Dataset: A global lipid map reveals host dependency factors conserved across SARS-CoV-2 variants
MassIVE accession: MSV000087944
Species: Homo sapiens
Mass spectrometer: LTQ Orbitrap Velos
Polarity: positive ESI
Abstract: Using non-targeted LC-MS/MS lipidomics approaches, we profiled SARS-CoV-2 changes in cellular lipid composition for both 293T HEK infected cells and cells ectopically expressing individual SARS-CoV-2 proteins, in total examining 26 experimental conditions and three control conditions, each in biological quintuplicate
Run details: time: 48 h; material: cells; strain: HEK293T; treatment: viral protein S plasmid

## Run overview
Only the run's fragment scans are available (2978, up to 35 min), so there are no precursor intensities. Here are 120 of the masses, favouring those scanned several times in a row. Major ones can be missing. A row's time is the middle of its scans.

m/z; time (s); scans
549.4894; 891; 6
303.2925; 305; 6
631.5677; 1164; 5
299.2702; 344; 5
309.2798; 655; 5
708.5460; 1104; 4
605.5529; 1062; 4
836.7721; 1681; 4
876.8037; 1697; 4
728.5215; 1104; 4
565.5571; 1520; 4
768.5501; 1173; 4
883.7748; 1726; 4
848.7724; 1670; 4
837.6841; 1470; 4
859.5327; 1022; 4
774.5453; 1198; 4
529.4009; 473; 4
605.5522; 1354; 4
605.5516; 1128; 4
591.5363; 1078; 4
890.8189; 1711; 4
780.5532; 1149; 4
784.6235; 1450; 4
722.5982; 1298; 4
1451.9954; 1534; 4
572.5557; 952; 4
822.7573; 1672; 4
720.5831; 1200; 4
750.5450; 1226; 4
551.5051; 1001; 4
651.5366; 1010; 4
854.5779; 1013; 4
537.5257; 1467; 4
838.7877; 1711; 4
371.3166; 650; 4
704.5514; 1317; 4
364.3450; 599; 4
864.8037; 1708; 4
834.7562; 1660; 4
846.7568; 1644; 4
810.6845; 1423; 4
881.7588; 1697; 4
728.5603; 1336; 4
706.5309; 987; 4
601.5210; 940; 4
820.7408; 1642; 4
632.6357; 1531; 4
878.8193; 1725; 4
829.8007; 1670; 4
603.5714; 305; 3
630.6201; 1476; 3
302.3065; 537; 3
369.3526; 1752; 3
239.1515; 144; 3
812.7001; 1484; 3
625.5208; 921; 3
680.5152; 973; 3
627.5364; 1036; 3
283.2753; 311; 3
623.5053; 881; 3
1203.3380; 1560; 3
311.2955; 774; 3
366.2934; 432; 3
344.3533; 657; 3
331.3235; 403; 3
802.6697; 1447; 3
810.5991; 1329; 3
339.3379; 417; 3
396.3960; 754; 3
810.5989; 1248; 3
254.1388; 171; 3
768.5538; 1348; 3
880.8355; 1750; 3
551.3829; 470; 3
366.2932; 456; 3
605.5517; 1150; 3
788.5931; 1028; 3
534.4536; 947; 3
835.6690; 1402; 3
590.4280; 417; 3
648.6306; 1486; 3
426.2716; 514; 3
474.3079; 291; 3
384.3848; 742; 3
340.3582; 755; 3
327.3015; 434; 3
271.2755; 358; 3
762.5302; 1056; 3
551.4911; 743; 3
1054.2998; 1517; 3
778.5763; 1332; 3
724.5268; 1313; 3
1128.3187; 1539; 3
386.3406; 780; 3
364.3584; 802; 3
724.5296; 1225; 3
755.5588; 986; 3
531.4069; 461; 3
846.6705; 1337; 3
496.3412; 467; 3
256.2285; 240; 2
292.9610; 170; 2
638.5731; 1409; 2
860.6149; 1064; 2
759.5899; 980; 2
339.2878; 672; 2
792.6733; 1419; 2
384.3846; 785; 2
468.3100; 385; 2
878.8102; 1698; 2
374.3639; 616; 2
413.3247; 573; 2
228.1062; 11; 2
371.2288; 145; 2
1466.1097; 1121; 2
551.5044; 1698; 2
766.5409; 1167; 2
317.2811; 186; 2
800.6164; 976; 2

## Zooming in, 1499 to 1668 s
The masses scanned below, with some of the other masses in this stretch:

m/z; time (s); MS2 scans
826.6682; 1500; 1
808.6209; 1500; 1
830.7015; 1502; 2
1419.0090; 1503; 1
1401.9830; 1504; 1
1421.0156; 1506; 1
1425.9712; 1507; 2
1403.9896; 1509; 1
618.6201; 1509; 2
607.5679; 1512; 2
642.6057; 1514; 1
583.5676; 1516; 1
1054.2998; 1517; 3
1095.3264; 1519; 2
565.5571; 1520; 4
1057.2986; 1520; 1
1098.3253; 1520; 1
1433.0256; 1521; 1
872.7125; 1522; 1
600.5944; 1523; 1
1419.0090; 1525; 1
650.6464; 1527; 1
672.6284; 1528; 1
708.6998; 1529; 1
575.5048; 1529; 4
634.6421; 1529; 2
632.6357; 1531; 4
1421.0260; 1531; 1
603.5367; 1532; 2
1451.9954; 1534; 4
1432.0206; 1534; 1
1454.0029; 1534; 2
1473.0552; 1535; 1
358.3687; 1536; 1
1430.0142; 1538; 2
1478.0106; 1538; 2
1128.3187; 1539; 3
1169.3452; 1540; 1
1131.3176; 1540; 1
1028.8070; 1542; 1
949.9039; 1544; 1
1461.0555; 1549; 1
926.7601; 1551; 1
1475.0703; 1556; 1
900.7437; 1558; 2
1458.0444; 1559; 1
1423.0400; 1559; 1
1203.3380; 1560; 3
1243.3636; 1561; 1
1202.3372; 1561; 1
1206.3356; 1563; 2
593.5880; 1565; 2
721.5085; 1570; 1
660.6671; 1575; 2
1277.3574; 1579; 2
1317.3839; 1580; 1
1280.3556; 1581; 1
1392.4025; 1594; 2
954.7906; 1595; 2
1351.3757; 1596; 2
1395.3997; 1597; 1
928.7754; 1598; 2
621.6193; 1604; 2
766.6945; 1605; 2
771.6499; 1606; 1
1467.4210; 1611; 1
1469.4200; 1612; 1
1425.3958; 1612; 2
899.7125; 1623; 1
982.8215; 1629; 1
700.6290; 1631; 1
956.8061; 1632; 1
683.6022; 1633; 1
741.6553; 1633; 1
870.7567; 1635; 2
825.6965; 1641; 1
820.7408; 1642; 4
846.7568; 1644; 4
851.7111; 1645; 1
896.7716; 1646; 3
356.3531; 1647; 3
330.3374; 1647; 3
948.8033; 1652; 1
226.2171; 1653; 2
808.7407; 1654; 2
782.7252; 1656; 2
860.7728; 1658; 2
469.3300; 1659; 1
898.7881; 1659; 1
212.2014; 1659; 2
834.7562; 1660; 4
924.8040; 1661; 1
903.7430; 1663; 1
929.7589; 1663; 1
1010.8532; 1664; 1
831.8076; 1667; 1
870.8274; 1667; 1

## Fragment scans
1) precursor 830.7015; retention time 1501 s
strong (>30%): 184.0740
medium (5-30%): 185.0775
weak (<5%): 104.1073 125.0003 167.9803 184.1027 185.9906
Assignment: Lipid: PC O-40:1 (C48H96NO7P, [M+H]+). Sum composition; the individual chains are not resolved.

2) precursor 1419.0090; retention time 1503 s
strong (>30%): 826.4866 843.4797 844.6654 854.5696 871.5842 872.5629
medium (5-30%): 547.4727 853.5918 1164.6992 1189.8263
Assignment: Best ion formula, uncertain: C77H146NO17P2+. Some main peaks are unassigned, so the spectrum may be mixed.

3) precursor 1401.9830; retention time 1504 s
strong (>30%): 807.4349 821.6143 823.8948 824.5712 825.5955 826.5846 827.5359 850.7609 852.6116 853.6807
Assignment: Best ion formula, uncertain: C77H143O17P2+. Another ion of the same compound would help confirm this. Some main peaks are unassigned, so the spectrum may be mixed.

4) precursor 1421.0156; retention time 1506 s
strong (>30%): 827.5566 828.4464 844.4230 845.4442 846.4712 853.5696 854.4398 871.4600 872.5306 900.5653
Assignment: Best ion formula, uncertain: C77H146NO17P2+. The selected precursor is its M+2 isotope peak.

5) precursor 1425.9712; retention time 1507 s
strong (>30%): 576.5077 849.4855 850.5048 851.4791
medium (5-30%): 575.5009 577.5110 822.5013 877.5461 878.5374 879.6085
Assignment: Best ion formula, uncertain: C77H142NaO17P2+. The selected precursor is its M+2 isotope peak.

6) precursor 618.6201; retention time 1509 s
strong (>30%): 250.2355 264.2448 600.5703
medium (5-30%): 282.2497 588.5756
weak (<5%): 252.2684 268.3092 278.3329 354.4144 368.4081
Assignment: The ion is C41H80NO2+. A better scan would help confirm this. Some main peaks are unassigned, so the spectrum may be mixed.

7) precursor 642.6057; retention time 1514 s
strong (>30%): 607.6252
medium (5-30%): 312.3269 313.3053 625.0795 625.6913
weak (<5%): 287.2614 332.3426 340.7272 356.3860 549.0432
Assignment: Best ion formula, uncertain: C39H80NO5+. Some main peaks are unassigned, so the spectrum may be mixed.

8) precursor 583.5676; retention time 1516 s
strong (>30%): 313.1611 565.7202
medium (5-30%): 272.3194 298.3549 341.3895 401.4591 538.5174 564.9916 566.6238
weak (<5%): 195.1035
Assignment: The ion is C37H75O4+. A better scan would help confirm this. Some main peaks are unassigned, so the spectrum may be mixed.

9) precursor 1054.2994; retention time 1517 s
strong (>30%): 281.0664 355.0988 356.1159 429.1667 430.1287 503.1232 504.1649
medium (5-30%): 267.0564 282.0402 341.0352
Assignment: Likely siloxane background ion. A better scan would help confirm this.

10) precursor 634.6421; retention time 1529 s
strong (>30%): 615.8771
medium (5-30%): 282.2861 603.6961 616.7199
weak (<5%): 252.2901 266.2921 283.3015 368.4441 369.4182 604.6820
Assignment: Best ion formula, uncertain: C42H82NO2+. The selected precursor is its M+2 isotope peak.

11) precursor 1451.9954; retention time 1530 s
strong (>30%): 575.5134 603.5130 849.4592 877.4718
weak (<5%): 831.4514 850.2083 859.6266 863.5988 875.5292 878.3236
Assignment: Best ion formula, uncertain: C79H146NaO17P2+. A better scan would help confirm this. Some main peaks are unassigned, so the spectrum may be mixed.

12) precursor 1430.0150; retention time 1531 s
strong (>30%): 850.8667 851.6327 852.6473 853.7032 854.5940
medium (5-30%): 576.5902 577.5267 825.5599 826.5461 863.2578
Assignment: Best ion formula, uncertain: C79H147O17P2+. Another ion of the same compound would help confirm this. Some main peaks are unassigned, so the spectrum may be mixed.

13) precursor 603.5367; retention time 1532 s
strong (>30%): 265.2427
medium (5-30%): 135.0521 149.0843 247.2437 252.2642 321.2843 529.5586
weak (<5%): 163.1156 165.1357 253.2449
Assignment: Best ion formula, uncertain: C39H71O4+. Some main peaks are unassigned, so the spectrum may be mixed.

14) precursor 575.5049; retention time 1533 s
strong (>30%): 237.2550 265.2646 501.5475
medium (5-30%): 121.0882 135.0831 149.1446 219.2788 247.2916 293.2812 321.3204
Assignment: Best ion formula, uncertain: C37H67O4+. A better scan would help confirm this. Some main peaks are unassigned, so the spectrum may be mixed.

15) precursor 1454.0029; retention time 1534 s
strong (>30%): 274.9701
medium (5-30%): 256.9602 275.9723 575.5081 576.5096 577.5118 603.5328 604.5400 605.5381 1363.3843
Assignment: Best ion formula, uncertain: C79H146NaO17P2+. The selected precursor is its M+2 isotope peak.

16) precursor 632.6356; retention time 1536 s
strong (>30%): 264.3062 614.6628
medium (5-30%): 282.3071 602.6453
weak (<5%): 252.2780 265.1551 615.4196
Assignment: Best ion formula, uncertain: C42H82NO2+. A better scan would help confirm this. Some main peaks are unassigned, so the spectrum may be mixed.

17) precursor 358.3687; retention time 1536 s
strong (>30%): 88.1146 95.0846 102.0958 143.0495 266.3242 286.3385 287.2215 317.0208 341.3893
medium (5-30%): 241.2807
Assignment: Best ion formula, uncertain: C22H48NO2+. Some main peaks are unassigned, so the spectrum may be mixed.

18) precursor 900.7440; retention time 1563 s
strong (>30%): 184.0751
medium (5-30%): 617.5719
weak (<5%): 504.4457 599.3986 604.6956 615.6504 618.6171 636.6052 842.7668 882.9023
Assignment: Fragments are those of a phosphatidylcholine. Mass fits PC 44:1, C52H102NO8P, as [M+H]+. Only the total of carbons and double bonds is known.

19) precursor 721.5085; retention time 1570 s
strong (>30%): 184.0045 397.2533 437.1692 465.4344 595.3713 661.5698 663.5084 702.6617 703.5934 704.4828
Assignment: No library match. No formula scored well. Mass differences fit NH3 to 704.4828.

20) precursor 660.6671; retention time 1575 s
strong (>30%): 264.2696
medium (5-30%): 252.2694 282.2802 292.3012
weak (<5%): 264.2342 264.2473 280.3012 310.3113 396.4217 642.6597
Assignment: Level 3: Cer 18:1;O2/26:0 | C44H87NO3 | [M+H-H2O]+. Double-bond positions are not determined.

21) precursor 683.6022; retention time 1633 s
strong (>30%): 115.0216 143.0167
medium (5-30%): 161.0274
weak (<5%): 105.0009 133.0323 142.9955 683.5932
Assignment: Best ion formula, uncertain: C42H83O4S+.

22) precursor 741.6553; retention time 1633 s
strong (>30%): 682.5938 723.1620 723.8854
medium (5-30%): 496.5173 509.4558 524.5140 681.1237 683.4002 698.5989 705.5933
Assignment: Best ion formula, uncertain: C44H89N2O4S+. Another ion of the same compound would help confirm this.

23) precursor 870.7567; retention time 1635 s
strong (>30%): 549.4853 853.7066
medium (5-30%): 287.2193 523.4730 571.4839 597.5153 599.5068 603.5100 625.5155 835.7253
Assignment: The ion is C55H100NO6+.

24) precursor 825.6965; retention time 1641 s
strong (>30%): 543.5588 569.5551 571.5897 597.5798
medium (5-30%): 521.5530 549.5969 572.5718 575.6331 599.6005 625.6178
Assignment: The ion is C51H94NaO6+. A better scan would help confirm this.

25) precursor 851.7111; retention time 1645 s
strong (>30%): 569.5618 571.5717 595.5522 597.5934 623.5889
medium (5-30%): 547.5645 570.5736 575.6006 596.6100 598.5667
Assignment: The ion is C53H96NaO6+. A better scan would help confirm this.

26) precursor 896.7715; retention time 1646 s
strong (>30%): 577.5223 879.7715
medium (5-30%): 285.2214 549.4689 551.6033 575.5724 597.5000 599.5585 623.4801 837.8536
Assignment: The ion is C57H102NO6+. Likely class: Glycerolipids.

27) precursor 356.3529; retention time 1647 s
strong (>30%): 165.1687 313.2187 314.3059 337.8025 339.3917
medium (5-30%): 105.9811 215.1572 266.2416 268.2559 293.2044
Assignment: The ion is C22H46NO2+. Some main peaks are unassigned, so the spectrum may be mixed.

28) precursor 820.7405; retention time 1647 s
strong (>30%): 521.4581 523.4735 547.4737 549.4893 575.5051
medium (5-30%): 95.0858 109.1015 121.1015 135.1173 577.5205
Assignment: Lipid: TG 48:2 (C51H94O6, [M+NH4]+).

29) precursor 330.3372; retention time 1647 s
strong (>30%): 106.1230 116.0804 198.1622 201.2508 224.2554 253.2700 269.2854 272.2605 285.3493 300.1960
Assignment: The ion is C20H44NO2+. Some main peaks are unassigned, so the spectrum may be mixed.

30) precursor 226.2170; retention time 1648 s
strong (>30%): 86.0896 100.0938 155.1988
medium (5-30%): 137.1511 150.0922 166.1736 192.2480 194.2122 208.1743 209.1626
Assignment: Best ion formula, uncertain: C14H28NO+. A better scan would help confirm this. Some main peaks are unassigned, so the spectrum may be mixed.

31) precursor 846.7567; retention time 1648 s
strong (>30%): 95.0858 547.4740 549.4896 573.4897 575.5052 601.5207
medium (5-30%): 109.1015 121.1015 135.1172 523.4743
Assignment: Lipid: TG 50:3 (C53H96O6, [M+NH4]+). Sum composition; the individual chains are not resolved.

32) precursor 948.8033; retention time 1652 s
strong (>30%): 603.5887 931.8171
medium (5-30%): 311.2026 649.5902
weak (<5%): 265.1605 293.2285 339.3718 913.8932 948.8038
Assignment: Ion C61H106NO6+, likely [M+NH4]+ of C61H102O6; structure open.

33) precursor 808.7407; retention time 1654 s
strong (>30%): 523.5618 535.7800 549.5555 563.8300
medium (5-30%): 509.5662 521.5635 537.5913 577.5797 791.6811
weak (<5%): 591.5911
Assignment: Best ion formula, uncertain: C50H98NO6+. Some main peaks are unassigned, so the spectrum may be mixed.

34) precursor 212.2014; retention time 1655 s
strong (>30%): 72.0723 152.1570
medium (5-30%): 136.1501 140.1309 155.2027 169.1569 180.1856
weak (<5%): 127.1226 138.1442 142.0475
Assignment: Best ion formula, uncertain: C13H26NO+. Some main peaks are unassigned, so the spectrum may be mixed.

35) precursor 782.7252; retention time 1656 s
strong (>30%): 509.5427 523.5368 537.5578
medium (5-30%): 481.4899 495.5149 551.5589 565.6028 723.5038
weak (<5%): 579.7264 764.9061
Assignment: Best ion formula, uncertain: C48H96NO6+.

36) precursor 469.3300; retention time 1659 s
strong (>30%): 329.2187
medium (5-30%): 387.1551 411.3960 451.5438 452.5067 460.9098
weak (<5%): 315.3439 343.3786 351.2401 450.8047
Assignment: Best ion formula, uncertain: C28H46NaO4+. A better scan would help confirm this. Some main peaks are unassigned, so the spectrum may be mixed.

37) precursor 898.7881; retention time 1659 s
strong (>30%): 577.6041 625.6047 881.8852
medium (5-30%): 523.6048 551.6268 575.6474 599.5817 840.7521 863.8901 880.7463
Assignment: Best ion formula, uncertain: C57H104NO6+.

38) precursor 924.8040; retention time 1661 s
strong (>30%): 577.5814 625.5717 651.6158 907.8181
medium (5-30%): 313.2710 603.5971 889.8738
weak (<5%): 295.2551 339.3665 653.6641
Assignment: The ion is C59H106NO6+. A better scan would help confirm this.

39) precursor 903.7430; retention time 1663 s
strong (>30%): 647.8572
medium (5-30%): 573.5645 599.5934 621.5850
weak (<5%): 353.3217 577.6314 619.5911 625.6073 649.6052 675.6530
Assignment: The ion is C57H100NaO6+. A better scan would help confirm this.

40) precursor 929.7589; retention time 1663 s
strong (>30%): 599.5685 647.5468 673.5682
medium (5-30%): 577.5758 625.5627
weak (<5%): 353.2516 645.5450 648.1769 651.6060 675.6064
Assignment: The ion is C59H102NaO6+. A better scan would help confirm this.

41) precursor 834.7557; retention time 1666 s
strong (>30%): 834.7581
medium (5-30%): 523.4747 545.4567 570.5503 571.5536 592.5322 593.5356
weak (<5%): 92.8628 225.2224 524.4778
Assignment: Best ion formula, uncertain: C52H100NO6+. A better scan would help confirm this.

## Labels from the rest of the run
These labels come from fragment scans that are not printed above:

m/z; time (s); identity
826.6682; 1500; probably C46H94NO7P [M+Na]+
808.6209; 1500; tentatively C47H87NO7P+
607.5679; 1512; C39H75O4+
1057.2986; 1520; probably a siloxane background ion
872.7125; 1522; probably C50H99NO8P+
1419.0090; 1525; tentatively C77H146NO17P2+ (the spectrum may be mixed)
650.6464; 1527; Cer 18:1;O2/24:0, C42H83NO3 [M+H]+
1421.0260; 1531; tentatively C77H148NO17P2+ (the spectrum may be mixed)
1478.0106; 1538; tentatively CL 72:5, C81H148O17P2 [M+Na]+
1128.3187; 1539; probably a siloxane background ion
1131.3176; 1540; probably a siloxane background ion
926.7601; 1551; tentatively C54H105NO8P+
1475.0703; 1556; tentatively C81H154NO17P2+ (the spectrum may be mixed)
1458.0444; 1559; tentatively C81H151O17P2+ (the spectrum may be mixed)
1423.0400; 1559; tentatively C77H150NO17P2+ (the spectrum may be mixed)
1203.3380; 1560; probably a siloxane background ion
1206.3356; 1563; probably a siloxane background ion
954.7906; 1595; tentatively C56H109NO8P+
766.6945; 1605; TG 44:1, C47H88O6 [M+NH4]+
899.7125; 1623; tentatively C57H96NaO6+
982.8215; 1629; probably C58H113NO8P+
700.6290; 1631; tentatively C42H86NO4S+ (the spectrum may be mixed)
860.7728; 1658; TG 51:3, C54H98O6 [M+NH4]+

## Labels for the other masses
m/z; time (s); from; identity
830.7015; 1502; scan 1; PC O-40:1, C48H96NO7P [M+H]+
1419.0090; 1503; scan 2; tentatively C77H146NO17P2+ (the spectrum may be mixed)
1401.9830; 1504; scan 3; tentatively C77H143O17P2+ (the spectrum may be mixed)
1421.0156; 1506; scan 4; perhaps an isotope peak of C77H146NO17P2+
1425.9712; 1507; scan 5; perhaps an isotope peak of C77H142NaO17P2+
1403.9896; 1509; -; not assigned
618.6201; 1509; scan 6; probably C41H80NO2+ (the spectrum may be mixed)
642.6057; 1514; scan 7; tentatively C39H80NO5+ (the spectrum may be mixed)
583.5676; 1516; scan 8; probably C37H75O4+ (the spectrum may be mixed)
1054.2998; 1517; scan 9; probably a siloxane background ion
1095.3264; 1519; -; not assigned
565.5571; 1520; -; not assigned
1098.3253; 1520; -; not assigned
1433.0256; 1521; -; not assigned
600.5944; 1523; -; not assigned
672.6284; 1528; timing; probably [M+Na]+ of the molecule that gives 650.6464 (Cer 18:1;O2/24:0)
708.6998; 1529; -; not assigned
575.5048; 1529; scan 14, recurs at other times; tentatively C37H67O4+ (the spectrum may be mixed) (perhaps background, or a peak's tail)
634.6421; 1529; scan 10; perhaps an isotope peak of C42H82NO2+
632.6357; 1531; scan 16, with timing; probably [M+H-H2O]+ of the molecule that gives 650.6464 (Cer 18:1;O2/24:0)
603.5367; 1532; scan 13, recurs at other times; tentatively C39H71O4+ (the spectrum may be mixed) (perhaps background, or a peak's tail)
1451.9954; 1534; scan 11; tentatively C79H146NaO17P2+ (the spectrum may be mixed)
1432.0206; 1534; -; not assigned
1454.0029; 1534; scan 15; perhaps an isotope peak of C79H146NaO17P2+
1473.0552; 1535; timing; probably [M+NH4]+ of the molecule that gives 1478.0106 (tentatively CL 72:5)
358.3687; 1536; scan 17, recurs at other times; tentatively C22H48NO2+ (the spectrum may be mixed) (perhaps background, or a peak's tail)
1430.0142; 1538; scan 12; tentatively C79H147O17P2+ (the spectrum may be mixed)
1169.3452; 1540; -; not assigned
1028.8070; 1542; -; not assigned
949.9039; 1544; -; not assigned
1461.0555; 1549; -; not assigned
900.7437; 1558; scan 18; PC 44:1, C52H102NO8P [M+H]+
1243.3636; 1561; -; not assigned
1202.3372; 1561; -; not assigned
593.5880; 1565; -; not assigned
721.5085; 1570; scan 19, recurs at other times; not assigned (perhaps background, or a peak's tail)
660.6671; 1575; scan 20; Cer 18:1;O2/26:0, C44H87NO3 [M+H-H2O]+
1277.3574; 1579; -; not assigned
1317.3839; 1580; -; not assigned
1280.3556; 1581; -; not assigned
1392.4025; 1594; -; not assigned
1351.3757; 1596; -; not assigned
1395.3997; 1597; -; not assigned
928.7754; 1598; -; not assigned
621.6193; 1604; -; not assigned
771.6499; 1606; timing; probably [M+Na]+ of the molecule that gives 766.6945 (TG 44:1)
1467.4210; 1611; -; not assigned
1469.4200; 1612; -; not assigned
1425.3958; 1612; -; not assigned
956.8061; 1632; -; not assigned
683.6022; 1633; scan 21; tentatively C42H83O4S+
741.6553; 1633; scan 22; tentatively C44H89N2O4S+
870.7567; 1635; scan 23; probably C55H100NO6+
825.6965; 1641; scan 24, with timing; probably [M+Na]+ of the molecule that gives 820.7408 (TG 48:2)
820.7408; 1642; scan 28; TG 48:2, C51H94O6 [M+NH4]+
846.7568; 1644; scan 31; TG 50:3, C53H96O6 [M+NH4]+
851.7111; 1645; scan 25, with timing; probably [M+Na]+ of the molecule that gives 846.7568 (TG 50:3)
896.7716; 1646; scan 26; C57H102NO6+
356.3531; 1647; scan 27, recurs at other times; probably C22H46NO2+ (the spectrum may be mixed) (perhaps background, or a peak's tail)
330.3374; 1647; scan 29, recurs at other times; probably C20H44NO2+ (the spectrum may be mixed) (perhaps background, or a peak's tail)
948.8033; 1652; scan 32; probably C61H102O6 [M+NH4]+
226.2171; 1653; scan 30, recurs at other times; tentatively C14H28NO+ (the spectrum may be mixed) (perhaps background, or a peak's tail)
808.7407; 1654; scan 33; tentatively C50H98NO6+ (the spectrum may be mixed)
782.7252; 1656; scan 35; tentatively C48H96NO6+
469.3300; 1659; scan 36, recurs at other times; tentatively C28H46NaO4+ (the spectrum may be mixed) (perhaps background, or a peak's tail)
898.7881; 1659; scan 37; tentatively C57H104NO6+
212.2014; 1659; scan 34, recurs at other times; tentatively C13H26NO+ (the spectrum may be mixed) (perhaps background, or a peak's tail)
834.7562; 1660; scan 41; tentatively C52H100NO6+
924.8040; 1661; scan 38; probably C59H106NO6+
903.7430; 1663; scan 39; probably C57H100NaO6+
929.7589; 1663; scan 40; probably C59H102NaO6+
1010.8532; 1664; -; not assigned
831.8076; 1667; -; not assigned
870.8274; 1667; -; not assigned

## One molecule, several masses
- At 1527 s, 3 masses probably come from one molecule, Cer 18:1;O2/24:0 (C42H83NO3): 650.6464 [M+H]+, 672.6284 [M+Na]+ and 632.6357 [M+H-H2O]+.
- At 1538 s, 2 masses probably come from one molecule, tentatively CL 72:5 (C81H148O17P2): 1478.0106 [M+Na]+ and 1473.0552 [M+NH4]+.
- At 1605 s, 2 masses probably come from one molecule, TG 44:1 (C47H88O6): 766.6945 [M+NH4]+ and 771.6499 [M+Na]+.
- At 1642 s, 2 masses probably come from one molecule, TG 48:2 (C51H94O6): 820.7408 [M+NH4]+ and 825.6965 [M+Na]+.
- At 1644 s, 2 masses probably come from one molecule, TG 50:3 (C53H96O6): 846.7568 [M+NH4]+ and 851.7111 [M+Na]+.